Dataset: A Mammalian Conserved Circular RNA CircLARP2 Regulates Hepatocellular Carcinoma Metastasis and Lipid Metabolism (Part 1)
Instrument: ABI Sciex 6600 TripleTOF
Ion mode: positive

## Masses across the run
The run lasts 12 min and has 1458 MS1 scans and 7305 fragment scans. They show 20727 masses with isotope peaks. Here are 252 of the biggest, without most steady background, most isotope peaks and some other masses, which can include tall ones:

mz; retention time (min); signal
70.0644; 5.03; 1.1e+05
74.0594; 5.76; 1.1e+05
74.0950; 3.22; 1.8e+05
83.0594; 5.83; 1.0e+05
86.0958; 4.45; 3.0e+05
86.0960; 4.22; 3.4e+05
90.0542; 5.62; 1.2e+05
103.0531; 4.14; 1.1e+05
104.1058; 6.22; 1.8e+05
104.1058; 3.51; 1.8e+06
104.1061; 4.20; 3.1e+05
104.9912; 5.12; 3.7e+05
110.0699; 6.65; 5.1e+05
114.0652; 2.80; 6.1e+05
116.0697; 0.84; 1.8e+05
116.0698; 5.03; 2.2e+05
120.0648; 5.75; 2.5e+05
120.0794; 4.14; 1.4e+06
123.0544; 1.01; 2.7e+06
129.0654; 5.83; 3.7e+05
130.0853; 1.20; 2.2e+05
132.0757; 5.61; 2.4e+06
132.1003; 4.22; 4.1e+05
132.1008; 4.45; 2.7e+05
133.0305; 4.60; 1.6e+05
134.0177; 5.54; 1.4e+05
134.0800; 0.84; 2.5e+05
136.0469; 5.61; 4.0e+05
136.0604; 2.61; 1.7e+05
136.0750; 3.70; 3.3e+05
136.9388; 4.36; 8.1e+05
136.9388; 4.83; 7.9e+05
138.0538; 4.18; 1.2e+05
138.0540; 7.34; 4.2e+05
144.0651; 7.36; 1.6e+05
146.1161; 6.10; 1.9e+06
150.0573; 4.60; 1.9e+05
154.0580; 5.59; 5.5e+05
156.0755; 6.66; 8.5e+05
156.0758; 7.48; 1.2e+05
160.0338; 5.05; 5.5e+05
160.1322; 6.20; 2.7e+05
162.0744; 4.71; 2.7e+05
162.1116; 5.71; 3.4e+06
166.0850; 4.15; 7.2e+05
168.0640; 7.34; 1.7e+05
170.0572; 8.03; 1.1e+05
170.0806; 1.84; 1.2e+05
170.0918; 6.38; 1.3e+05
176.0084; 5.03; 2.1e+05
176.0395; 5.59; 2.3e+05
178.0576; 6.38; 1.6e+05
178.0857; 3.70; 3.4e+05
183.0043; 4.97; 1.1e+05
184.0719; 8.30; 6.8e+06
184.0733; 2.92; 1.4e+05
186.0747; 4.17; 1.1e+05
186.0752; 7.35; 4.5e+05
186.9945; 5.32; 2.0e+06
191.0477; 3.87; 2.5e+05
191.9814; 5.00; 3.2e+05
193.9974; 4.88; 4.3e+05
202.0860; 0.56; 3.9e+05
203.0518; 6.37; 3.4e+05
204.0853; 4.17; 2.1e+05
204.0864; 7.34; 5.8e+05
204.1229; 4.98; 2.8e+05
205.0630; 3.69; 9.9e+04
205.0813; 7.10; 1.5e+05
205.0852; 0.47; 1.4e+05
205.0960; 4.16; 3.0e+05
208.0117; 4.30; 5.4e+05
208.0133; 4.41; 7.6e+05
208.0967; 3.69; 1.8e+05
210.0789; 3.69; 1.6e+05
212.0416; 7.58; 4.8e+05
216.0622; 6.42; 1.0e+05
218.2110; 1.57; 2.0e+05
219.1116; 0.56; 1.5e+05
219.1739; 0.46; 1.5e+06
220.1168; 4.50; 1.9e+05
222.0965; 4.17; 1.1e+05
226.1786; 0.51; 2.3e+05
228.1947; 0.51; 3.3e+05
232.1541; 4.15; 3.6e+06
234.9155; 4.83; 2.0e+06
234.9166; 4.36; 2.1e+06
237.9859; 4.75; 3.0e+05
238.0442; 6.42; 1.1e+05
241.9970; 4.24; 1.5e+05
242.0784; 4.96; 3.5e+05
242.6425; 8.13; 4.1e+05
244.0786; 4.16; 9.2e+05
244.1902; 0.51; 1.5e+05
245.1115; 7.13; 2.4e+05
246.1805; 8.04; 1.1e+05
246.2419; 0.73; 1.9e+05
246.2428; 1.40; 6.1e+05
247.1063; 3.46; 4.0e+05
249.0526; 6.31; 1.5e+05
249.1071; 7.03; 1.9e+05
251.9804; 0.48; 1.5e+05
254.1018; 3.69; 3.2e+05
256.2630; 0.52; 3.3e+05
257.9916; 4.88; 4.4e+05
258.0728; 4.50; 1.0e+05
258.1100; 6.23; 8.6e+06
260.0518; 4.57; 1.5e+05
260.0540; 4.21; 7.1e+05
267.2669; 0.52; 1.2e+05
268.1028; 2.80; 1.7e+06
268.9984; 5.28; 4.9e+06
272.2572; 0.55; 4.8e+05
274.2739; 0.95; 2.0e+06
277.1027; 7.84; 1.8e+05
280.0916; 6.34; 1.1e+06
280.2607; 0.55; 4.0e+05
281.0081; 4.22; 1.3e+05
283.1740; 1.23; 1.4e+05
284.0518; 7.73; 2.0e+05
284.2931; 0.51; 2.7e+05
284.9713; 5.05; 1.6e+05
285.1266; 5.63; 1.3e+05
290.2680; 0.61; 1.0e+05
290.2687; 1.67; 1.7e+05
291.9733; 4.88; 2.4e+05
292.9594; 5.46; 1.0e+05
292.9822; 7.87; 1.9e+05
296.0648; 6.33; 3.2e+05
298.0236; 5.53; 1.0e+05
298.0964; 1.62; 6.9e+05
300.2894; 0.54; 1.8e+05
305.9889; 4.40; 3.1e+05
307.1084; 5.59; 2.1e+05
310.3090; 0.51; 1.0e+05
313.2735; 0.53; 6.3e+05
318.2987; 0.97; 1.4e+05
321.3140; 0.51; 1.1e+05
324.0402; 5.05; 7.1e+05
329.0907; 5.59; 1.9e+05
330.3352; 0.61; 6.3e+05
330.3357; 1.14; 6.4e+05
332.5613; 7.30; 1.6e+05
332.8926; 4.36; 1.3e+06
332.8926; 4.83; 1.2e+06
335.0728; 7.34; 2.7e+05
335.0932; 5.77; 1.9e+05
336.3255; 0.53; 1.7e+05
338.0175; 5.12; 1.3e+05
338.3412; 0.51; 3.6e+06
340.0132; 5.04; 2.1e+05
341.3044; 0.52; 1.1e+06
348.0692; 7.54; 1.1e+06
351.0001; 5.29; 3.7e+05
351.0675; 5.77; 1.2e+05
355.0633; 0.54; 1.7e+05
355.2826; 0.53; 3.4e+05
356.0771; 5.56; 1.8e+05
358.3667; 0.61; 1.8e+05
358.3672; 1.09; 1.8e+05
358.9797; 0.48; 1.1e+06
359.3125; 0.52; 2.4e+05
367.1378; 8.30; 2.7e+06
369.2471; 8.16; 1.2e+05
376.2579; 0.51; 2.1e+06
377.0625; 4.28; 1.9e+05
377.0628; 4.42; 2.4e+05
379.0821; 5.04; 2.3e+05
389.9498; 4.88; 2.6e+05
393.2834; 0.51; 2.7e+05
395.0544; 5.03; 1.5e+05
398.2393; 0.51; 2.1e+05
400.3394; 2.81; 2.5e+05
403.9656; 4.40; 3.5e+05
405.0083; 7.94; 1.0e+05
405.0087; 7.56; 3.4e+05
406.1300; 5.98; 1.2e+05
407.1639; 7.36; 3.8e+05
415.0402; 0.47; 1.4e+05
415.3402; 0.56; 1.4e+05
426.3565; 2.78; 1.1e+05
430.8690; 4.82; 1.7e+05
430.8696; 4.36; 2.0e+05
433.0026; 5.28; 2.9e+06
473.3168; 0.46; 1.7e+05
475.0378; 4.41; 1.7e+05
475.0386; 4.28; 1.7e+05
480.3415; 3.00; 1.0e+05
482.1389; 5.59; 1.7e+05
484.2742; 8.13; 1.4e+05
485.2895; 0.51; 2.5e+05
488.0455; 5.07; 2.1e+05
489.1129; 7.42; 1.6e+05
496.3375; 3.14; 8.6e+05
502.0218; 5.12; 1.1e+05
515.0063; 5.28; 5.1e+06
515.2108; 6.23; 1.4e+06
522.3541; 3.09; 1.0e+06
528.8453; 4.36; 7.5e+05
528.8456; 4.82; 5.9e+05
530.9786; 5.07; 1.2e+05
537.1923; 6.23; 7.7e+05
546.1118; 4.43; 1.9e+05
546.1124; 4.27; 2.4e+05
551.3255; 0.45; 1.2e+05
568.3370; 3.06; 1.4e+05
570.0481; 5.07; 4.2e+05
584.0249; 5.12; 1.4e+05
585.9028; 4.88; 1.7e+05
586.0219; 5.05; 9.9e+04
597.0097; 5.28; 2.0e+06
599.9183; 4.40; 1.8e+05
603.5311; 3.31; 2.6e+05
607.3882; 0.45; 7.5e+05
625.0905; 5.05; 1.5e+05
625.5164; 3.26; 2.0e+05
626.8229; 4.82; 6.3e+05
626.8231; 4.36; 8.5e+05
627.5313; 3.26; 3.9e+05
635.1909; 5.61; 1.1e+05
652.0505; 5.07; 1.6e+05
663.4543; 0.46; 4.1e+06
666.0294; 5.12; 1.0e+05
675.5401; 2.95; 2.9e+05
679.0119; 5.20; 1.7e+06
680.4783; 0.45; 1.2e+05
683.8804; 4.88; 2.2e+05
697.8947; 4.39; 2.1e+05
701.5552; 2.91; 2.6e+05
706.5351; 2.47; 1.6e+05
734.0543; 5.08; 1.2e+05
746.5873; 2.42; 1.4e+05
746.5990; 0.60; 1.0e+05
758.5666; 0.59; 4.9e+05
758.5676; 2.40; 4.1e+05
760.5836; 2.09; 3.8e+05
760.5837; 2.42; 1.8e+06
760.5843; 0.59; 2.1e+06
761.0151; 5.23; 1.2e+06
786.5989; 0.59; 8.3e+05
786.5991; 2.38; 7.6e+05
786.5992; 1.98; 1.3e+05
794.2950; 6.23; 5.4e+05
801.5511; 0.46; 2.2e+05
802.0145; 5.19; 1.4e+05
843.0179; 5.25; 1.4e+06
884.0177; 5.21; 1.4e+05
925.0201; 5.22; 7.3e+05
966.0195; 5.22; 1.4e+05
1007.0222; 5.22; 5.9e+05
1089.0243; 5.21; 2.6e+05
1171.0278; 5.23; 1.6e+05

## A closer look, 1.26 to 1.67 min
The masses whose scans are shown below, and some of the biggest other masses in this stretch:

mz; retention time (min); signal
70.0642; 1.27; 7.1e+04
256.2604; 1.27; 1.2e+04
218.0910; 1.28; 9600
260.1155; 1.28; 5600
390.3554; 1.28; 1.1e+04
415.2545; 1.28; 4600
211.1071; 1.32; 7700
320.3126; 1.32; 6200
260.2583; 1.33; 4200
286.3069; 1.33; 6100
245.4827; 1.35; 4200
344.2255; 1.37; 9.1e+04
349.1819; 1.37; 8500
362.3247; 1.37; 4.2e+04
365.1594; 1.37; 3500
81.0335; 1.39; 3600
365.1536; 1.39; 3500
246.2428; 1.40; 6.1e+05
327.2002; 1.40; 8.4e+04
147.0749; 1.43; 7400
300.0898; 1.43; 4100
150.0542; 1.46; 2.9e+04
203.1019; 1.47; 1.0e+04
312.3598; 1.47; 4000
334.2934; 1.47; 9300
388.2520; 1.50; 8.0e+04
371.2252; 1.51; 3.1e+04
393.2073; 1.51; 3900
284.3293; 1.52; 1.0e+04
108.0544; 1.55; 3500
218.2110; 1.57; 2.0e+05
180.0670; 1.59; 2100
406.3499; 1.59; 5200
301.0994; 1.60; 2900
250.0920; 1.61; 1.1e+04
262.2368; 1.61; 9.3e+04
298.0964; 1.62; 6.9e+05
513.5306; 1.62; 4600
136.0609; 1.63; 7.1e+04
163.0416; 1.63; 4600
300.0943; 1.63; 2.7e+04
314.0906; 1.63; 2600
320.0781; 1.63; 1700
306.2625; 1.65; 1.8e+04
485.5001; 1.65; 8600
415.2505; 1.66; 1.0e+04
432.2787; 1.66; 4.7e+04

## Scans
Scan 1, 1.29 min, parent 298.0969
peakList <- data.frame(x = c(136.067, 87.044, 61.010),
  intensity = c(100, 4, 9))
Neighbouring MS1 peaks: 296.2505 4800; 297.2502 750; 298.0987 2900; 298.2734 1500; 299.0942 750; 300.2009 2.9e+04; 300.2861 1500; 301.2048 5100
Likely 5'-methylthioadenosine, CSCC1OC(n2cnc3c(N)ncnc32)C(O)C1O (C11H15N5O3S, [M+H]+). Estimated probability 0.89. Class: 5'-deoxyribonucleosides. This scan alone may not settle the call.
Chance of each structure for C11H15N5O3S [M+H]+: 5'-methylthioadenosine, CSCC1OC(n2cnc3c(N)ncnc32)C(O)C1O: 89%; not listed: 11%
Peak assignments: 61.010 C2H5S+; 87.044 C4H7O2+

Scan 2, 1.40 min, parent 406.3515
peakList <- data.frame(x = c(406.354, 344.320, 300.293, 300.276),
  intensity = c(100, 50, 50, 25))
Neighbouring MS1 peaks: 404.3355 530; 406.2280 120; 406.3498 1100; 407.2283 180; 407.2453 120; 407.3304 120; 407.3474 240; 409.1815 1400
The ion is C22H48NO5+. This scan alone may not settle the call.

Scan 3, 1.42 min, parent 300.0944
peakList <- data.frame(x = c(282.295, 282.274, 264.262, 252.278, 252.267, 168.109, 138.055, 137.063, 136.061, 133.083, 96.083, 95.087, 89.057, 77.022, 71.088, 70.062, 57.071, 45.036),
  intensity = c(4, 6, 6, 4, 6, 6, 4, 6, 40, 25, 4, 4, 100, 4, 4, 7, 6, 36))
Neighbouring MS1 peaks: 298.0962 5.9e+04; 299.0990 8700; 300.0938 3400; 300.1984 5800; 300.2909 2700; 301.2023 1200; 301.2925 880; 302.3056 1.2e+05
[M+H]+ of C11H15N5O3S; best candidate, uncertain: 5'-methylthioadenosine, CSCC1OC(n2cnc3c(N)ncnc32)C(O)C1O. The selected precursor is its M+2 isotope peak. Estimated probability 0.63. The spectrum may be mixed.

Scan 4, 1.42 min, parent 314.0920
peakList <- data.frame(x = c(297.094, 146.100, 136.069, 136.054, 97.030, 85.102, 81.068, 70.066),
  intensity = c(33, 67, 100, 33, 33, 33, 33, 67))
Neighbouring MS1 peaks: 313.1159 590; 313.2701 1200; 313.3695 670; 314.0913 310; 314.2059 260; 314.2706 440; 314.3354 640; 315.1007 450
The ion is C11H16N5O4S+. This scan alone may not settle the call. The spectrum may be mixed.

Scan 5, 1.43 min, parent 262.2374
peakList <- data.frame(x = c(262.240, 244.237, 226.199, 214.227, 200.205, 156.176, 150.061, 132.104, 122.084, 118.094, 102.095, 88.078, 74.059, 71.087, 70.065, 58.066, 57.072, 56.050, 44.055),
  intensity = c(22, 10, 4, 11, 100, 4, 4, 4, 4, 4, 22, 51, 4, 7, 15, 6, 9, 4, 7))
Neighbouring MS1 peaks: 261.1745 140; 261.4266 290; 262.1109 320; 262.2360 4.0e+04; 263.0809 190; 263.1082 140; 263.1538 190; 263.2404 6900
Small ions: 58.066 C3H8N+. No confident formula. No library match.

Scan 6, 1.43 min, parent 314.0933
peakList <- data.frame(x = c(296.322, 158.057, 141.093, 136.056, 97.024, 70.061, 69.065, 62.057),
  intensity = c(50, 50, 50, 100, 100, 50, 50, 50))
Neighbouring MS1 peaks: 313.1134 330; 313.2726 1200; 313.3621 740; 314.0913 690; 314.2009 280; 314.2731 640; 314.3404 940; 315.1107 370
The ion is C11H16N5O4S+. This scan alone may not settle the call. The spectrum may be mixed.

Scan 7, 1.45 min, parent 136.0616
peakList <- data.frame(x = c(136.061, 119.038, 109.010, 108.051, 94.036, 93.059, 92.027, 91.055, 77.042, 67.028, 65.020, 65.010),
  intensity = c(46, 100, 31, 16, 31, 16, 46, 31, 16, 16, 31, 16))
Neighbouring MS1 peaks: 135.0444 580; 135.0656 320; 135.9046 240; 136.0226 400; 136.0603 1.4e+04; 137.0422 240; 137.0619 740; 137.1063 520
Tentative composition C5H6N5+. This scan alone may not settle the call. Some main peaks are unassigned, so the spectrum may be mixed.

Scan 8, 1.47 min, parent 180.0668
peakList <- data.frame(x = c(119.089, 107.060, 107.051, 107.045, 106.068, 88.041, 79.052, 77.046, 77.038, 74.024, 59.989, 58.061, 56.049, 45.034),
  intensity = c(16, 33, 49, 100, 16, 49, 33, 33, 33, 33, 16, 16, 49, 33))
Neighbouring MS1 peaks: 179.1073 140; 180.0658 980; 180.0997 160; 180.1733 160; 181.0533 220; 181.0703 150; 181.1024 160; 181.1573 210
Precursor loses C2H2O3 to 106.068. Small ions: 74.024 C2H4NO2+, 56.049 C3H6N+, 45.034 C2H5O+. No confident formula. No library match.

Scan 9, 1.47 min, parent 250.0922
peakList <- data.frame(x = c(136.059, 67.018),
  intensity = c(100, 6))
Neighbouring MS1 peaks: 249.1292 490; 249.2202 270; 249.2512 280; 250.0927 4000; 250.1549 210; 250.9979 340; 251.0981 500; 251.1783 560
The ion is C10H12N5O3+. Estimated probability 1.00.
Peak assignments: 67.018 C4H3O+

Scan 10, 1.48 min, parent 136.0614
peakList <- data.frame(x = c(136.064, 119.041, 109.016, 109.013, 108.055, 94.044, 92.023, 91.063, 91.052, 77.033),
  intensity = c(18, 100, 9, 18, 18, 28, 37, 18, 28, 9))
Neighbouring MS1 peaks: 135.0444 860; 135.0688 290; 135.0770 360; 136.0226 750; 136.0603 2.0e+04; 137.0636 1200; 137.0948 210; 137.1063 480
Tentative composition C5H6N5+. May be an in-source fragment. Some main peaks are unassigned, so the spectrum may be mixed.

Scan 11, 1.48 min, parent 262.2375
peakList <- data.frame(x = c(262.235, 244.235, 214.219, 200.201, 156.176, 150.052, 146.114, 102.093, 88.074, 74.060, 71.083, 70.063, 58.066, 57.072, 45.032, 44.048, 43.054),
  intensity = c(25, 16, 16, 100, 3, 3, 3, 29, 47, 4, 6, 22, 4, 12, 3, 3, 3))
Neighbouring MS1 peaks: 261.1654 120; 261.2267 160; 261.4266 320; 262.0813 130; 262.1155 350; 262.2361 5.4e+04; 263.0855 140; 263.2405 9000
Tentative composition C14H32NO3+. This spectrum alone may not be enough to confirm it. Estimated probability 0.80.
Chance of each structure for C14H31NO3 [M+H]+: N,N-bis(2-hydroxyethyl)decan-1-amine oxide, CCCCCCCCCC[N+]([O-])(CCO)CCO: 35%; not listed: 65%
Peak assignments: 58.066 C3H8N+; 74.060 C3H8NO+; 102.093 C5H12NO+; 200.201 C12H26NO+ (loss of C2H6O2); 262.235 C14H32NO3+ precursor

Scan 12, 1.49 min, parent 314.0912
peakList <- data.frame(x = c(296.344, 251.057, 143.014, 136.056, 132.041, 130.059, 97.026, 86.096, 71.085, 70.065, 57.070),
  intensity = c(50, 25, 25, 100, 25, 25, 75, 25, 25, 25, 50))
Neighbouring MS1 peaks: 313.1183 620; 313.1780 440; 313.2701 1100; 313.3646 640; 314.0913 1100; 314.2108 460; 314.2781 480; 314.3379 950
[M+H]+ of C11H15N5O4S; best candidate, uncertain: 5'-Deoxy-5'-(methylsulfinyl)adenosine, C[S+]([O-])CC1OC(n2cnc3c(N)ncnc32)C(O)C1O. Estimated probability 0.51. The spectrum may be mixed.
Chance of each structure for C11H15N5O4S [M+H]+: 5'-Deoxy-5'-(methylsulfinyl)adenosine, C[S+]([O-])CC1OC(n2cnc3c(N)ncnc32)C(O)C1O: 51%; not listed: 49%
Peak assignments: 57.070 C4H9+; 70.065 C4H8N+; 71.085 C5H11+; 86.096 C5H12N+; 132.041 C3H6N3O3+

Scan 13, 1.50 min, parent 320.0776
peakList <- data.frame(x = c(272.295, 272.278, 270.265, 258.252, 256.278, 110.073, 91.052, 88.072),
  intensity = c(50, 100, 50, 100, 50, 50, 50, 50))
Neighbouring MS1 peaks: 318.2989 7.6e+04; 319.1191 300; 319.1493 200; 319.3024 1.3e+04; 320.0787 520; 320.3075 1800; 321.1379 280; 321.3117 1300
This mass peaks at the same time as that of scan 1, and together they fit one molecule, C11H15N5O3S, as [M+H]+ there and [M+Na]+ here. That would make the ion C11H15N5NaO3S+.

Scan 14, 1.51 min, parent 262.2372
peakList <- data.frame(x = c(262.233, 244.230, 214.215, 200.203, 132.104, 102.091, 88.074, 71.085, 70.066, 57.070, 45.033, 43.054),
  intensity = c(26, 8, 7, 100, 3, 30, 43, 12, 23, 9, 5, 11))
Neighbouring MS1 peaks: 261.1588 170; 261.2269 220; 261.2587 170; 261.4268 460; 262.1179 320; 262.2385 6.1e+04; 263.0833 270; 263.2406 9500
The ion is C14H32NO3+.

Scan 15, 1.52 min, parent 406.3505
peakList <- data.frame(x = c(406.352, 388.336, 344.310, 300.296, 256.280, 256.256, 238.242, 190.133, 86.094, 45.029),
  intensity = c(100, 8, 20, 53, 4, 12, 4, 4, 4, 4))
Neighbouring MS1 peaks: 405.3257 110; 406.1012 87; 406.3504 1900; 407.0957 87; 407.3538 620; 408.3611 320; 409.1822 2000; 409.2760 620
Tentative composition C22H48NO5+. This scan alone may not settle the call.

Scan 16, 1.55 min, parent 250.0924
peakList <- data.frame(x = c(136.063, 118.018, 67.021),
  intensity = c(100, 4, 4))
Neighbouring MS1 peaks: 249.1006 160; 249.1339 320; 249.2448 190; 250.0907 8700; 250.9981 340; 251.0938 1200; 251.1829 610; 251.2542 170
C10H12N5O3+; most likely C10H11N5O3 as [M+H]+. No structure assigned. This scan alone may not settle the call. Estimated probability 0.79.
Chance of each structure for C10H11N5O3 [M+H]+: Nc1ncnc2c1ncn2C1OC(CO)C=C1O: 9%; Nc1ncnc2c1ncn2C1C=C(O)C(CO)O1 (in silico): 5%; Nc1ncnc2c1ncn2C1OC(CO)C2OC21: 3%; not listed: 83%

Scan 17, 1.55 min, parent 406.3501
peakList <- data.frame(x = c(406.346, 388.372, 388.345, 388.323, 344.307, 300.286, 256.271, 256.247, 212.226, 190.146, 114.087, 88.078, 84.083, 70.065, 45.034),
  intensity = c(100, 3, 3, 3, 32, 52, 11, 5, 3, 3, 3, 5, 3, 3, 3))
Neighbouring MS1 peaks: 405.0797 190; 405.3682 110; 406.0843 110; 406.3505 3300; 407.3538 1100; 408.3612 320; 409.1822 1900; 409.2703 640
Small ions: 70.065 C4H8N+, 45.034 C2H5O+. No confident formula. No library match.

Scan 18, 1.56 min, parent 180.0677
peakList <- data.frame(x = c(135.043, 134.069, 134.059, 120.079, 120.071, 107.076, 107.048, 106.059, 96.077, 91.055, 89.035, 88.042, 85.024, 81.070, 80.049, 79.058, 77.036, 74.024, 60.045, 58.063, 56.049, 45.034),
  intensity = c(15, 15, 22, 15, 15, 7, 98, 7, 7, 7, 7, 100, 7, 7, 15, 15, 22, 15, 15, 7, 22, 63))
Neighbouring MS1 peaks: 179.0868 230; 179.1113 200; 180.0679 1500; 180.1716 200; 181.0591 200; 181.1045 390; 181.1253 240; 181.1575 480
Small ions: 91.055 C7H7+, 74.024 C2H4NO2+, 60.045 C2H6NO+, 56.049 C3H6N+, 45.034 C2H5O+. No confident formula. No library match.

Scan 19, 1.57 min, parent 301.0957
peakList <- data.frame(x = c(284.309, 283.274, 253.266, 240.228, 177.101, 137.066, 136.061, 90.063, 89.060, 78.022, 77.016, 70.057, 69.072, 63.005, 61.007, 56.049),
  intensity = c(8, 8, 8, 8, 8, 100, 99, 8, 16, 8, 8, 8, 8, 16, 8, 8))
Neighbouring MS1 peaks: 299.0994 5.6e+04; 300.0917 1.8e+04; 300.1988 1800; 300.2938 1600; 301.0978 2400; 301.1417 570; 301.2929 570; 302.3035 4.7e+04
Small ions: 89.060 C4H9O2+, 56.049 C3H6N+. Possible markers: 89.060 (polyethylene glycol unit). Tentative formulas, best first: C11H17N4O4S+ 0.08. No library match. The spectrum may be mixed.

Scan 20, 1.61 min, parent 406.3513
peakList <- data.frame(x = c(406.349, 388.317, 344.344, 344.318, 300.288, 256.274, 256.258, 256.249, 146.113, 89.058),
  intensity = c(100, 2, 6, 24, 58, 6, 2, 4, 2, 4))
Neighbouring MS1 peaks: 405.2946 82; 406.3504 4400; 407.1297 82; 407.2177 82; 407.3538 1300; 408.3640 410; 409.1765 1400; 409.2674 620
C22H48NO5+; most likely C22H47NO5 as [M+H]+. No structure assigned. This scan alone may not settle the call. Estimated probability 0.78.
Chance of each structure for C22H47NO5 [M+H]+: CCCCCCCCCCCCN(CCOCCO)CCOCCOCCO: 35%; not listed: 65%
Peak assignments: 300.288 C18H38NO2+; 344.318 C20H42NO3+ (loss of C2H6O2); 406.349 C22H48NO5+ precursor

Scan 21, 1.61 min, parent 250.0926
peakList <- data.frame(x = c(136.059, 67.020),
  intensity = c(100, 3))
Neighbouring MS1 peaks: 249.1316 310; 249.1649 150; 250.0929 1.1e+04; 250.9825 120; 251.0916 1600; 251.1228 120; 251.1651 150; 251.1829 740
The ion is C10H12N5O3+. Estimated probability 1.00.

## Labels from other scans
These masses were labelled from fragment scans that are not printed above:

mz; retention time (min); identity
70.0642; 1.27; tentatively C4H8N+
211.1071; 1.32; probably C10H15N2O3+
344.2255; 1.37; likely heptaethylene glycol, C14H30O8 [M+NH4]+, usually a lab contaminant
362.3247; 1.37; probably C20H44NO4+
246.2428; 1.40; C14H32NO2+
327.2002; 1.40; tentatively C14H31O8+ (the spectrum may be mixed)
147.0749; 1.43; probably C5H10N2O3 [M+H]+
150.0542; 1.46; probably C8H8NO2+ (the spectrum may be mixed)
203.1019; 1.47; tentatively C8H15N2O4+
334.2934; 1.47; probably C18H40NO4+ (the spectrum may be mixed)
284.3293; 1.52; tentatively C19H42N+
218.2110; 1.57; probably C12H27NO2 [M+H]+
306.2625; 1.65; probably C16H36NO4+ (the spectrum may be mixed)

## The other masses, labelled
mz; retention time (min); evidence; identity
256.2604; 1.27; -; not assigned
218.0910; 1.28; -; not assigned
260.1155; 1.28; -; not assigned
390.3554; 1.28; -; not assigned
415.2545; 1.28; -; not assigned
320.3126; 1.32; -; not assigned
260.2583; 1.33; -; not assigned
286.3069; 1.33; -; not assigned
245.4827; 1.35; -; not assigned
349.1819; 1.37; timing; probably [M+Na]+ of the molecule that gives 344.2255 (likely heptaethylene glycol), usually a lab contaminant
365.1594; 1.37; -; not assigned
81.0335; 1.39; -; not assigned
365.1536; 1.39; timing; probably [M+K]+ of the molecule that gives 344.2255 (likely heptaethylene glycol), usually a lab contaminant
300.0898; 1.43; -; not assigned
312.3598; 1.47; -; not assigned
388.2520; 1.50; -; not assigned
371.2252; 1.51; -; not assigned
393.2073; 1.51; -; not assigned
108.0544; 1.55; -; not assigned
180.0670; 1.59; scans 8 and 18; not assigned
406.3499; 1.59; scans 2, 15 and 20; probably C22H47NO5 [M+H]+
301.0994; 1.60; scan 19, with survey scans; probably an isotope peak of 300.0912
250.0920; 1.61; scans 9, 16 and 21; probably C10H11N5O3 [M+H]+
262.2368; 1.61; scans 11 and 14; tentatively C14H32NO3+
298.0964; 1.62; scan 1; likely 5'-methylthioadenosine, C11H15N5O3S [M+H]+
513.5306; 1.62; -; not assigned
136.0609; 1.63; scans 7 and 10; tentatively C5H6N5+ (the spectrum may be mixed)
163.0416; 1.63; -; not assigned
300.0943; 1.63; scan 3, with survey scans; probably an isotope peak of 298.0964
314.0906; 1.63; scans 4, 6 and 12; tentatively 5'-Deoxy-5'-(methylsulfinyl)adenosine, C11H15N5O4S [M+H]+ (the spectrum may be mixed)
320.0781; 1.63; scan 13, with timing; probably [M+Na]+ of the molecule that gives 298.0964 (likely 5'-methylthioadenosine)
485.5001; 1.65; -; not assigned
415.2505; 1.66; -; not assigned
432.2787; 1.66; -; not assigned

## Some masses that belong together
- At 1.37 min, 3 masses probably come from one molecule, likely heptaethylene glycol (C14H30O8), usually a lab contaminant: 344.2255 [M+NH4]+, 349.1819 [M+Na]+ and 365.1536 [M+K]+.
- At 1.62 min, 2 masses probably come from one molecule, likely 5'-methylthioadenosine (C11H15N5O3S): 298.0964 [M+H]+ and 320.0781 [M+Na]+.